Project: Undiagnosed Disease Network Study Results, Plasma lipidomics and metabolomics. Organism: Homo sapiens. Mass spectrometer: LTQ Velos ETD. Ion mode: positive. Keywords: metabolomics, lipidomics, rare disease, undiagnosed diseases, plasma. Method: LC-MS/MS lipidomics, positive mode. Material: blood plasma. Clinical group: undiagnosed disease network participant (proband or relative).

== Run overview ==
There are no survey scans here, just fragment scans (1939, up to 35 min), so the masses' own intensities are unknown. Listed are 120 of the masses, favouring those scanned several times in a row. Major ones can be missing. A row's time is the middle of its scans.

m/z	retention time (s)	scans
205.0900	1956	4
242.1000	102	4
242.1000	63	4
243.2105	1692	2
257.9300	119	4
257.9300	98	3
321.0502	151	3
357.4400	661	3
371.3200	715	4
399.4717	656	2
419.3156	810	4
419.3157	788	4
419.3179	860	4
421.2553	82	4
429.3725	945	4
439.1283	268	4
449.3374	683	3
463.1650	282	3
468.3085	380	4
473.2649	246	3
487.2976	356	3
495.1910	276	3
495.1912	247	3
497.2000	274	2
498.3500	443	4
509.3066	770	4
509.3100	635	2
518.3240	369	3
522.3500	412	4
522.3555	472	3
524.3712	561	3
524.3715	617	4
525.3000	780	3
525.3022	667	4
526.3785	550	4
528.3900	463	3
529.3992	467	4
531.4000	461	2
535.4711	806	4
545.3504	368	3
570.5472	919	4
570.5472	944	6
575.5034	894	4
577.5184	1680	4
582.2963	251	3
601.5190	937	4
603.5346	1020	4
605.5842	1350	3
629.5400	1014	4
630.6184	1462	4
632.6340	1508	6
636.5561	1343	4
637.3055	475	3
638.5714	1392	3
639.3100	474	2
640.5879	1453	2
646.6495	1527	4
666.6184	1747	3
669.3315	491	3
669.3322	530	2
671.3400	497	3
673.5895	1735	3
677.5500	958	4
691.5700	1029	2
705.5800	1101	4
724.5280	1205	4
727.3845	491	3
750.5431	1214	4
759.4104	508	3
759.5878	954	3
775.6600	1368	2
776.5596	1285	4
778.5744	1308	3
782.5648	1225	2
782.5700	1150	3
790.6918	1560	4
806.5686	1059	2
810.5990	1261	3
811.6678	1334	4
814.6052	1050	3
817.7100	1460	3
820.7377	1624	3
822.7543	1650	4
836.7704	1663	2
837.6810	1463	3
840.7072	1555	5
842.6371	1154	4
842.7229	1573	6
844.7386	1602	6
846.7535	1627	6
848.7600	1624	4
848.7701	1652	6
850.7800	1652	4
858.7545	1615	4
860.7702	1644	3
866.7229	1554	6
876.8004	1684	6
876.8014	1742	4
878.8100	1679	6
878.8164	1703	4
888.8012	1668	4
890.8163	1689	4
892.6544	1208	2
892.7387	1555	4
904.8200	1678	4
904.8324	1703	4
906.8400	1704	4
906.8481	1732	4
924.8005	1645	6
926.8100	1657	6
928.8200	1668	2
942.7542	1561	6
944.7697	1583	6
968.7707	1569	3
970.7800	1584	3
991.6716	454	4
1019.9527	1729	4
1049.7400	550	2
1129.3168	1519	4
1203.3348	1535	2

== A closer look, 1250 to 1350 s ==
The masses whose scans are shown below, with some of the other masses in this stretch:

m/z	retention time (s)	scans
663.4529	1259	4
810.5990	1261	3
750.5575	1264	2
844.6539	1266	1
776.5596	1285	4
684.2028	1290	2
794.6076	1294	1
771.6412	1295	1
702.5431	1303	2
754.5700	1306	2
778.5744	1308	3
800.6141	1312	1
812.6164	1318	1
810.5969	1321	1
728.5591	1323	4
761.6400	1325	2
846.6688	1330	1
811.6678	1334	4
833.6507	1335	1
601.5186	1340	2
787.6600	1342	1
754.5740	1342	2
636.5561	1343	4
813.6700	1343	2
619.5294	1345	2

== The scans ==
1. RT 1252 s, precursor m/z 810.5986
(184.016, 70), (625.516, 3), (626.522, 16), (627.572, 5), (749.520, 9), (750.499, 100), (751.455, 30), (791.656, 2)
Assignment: Ion formula probably C46H85NO8P+. This scan alone may not settle the call. Much of the strong signal is not assigned to this ion.

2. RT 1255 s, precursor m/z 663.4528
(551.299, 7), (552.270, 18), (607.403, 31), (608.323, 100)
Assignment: The ion is C42H64O4P+. This scan alone may not settle the call. Much of the strong signal is not assigned to this ion.

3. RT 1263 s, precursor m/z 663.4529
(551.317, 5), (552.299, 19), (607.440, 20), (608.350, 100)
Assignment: The ion is C42H64O4P+. This scan alone may not settle the call. Much of the strong signal is not assigned to this ion.

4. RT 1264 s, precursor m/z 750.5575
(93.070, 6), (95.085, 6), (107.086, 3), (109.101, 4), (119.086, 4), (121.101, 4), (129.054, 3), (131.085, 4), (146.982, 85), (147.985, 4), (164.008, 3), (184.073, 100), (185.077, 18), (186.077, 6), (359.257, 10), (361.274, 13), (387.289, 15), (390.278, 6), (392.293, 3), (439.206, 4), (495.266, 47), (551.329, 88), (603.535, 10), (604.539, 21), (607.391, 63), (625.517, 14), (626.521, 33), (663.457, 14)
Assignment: Fragments with one fitting formula: 95.085 C7H11+, 93.070 C7H9+.

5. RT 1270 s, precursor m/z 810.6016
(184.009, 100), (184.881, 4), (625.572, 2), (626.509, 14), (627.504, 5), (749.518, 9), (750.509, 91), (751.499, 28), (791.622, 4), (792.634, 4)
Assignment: Ion formula probably C46H85NO8P+. This scan alone may not settle the call. Much of the strong signal is not assigned to this ion.

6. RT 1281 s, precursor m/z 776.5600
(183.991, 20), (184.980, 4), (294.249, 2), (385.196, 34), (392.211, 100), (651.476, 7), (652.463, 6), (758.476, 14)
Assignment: The ion is C45H79NO7P+. Likely class: Glycerophospholipids. This scan alone may not settle the call.
Peaks:
  651.476: C38H68O6P+ (loss of C7H11NO)
  392.211: C22H33O4P+•

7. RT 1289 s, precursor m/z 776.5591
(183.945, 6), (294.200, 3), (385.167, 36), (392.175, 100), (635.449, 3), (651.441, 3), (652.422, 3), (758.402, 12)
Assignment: A weak lead: PE 40:5, C45H80NO8P, [M+H-H2O]+.
Peaks:
  392.175: C21H29O5P+•

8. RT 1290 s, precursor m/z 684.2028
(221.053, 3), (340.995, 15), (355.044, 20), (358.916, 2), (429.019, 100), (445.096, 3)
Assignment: Reads as siloxane background ion. This scan alone may not settle the call.

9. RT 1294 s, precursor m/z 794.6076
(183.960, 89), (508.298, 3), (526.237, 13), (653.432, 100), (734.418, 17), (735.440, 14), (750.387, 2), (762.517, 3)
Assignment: Ion formula probably C46H85NO7P+. This scan alone may not settle the call. Much of the strong signal is not assigned to this ion.

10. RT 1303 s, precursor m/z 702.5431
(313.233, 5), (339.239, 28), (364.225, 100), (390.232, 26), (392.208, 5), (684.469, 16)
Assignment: Ion C39H77NO7P+, likely [M+H]+ of C39H76NO7P; structure open. Likely class: Glycerophospholipids. This scan alone may not settle the call.
Peaks:
  364.225: C17H35NO5P+

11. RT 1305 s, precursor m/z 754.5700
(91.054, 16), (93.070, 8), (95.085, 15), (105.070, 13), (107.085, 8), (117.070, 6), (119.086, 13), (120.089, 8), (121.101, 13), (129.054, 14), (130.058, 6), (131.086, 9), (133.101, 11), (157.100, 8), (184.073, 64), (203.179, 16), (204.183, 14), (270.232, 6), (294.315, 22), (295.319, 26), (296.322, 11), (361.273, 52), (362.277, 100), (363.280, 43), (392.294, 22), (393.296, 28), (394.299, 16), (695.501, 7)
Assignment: Fragments with one fitting formula: 133.101 C10H13+, 131.086 C10H11+, 129.054 C6H9O3+, 121.101 C9H13+, 119.086 C9H11+, 117.070 C9H9+, 107.085 C8H11+, 105.070 C8H9+, 95.085 C7H11+, 93.070 C7H9+, 91.054 C7H7+. Often a marker: 91.054 (benzyl or tropylium); isomers are possible.

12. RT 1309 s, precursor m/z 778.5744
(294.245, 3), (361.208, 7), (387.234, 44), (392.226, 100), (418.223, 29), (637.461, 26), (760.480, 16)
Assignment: The ion is C45H81NO7P+. This scan alone may not settle the call.
Peaks:
  637.461: C37H66O6P+ (loss of C8H15NO)

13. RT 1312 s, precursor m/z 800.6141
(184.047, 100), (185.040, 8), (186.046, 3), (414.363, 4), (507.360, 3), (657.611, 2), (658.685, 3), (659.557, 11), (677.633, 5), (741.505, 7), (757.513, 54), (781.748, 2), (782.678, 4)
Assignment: Ion formula probably C45H87NO8P+. This scan alone may not settle the call.

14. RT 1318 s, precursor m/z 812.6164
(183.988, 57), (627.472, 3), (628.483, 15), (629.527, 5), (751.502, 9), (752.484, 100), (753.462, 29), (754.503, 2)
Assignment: Ion formula probably C46H87NO8P+. Much of the strong signal is not assigned to this ion.

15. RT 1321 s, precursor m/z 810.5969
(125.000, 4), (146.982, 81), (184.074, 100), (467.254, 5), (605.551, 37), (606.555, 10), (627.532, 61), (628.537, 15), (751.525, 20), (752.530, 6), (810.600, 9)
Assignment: The ion is C44H86NNaO8P+. This scan alone may not settle the call.
Peaks:
  810.600: C44H86NNaO8P+ precursor
  751.525: C41H77NaO8P+ (loss of C3H9N)
  627.532: C39H72NaO4+ (loss of C5H14NO4P)
  605.551: C39H73O4+
  467.254: C23H41NaO6P+
  146.982: C2H5NaO4P+

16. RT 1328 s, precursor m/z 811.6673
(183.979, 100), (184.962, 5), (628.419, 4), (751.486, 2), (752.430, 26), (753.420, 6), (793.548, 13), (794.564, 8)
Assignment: Ion C47H92N2O6P+, likely [M+H]+ of C47H91N2O6P; structure open. This scan alone may not settle the call.

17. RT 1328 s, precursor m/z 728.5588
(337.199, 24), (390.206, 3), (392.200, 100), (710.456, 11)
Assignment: The ion is C41H79NO7P+. This scan alone may not settle the call.

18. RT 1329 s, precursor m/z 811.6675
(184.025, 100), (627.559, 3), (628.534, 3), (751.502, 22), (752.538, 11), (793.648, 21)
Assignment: Ion formula probably C47H92N2O6P+. This scan alone may not settle the call.

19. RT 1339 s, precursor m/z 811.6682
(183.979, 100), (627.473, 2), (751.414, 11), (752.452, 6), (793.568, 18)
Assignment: Ion C47H92N2O6P+, likely [M+H]+ of C47H91N2O6P; structure open. Likely class: Sphingolipids. This scan alone may not settle the call.

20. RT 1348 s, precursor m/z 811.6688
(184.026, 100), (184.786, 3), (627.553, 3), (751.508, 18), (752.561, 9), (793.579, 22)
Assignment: Ion formula probably C47H92N2O6P+. This scan alone may not settle the call.

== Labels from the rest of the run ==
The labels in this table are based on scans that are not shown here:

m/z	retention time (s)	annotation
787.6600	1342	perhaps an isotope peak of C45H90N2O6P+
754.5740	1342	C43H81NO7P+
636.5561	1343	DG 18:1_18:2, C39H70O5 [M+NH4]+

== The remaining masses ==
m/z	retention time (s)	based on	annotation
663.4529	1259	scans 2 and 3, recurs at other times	probably C42H64O4P+ (the spectrum may be mixed) (perhaps background, or a peak's tail)
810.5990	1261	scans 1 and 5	tentatively C46H85NO8P+ (the spectrum may be mixed)
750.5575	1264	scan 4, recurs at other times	unlabelled (perhaps background, or a peak's tail)
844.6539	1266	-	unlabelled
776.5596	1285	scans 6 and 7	tentatively PE 40:5, C45H80NO8P [M+H-H2O]+
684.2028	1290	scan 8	probably a siloxane background ion
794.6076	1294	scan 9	tentatively C46H85NO7P+ (the spectrum may be mixed)
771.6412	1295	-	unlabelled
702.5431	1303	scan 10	probably C39H76NO7P [M+H]+
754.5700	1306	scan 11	unlabelled
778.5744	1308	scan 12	probably C45H81NO7P+
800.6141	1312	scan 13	tentatively C45H87NO8P+
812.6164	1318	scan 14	tentatively C46H87NO8P+ (the spectrum may be mixed)
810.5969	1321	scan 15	probably C44H86NNaO8P+
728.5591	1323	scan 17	probably C41H79NO7P+
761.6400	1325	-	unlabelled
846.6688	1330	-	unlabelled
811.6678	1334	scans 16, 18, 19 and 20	probably C47H91N2O6P [M+H]+
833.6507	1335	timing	probably [M+Na]+ of the molecule that gives 811.6678 (C47H91N2O6P)
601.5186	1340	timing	probably [M+H-H2O]+ of the molecule that gives 636.5561 (DG 18:1_18:2)
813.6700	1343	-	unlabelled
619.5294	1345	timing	probably [M+H]+ of the molecule that gives 636.5561 (DG 18:1_18:2)

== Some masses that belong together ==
- At 1334 s, 2 masses probably come from one molecule, C47H91N2O6P: 811.6678 [M+H]+ and 833.6507 [M+Na]+.
- At 1343 s, 3 masses probably come from one molecule, DG 18:1_18:2 (C39H70O5): 636.5561 [M+NH4]+, 619.5294 [M+H]+ and 601.5186 [M+H-H2O]+.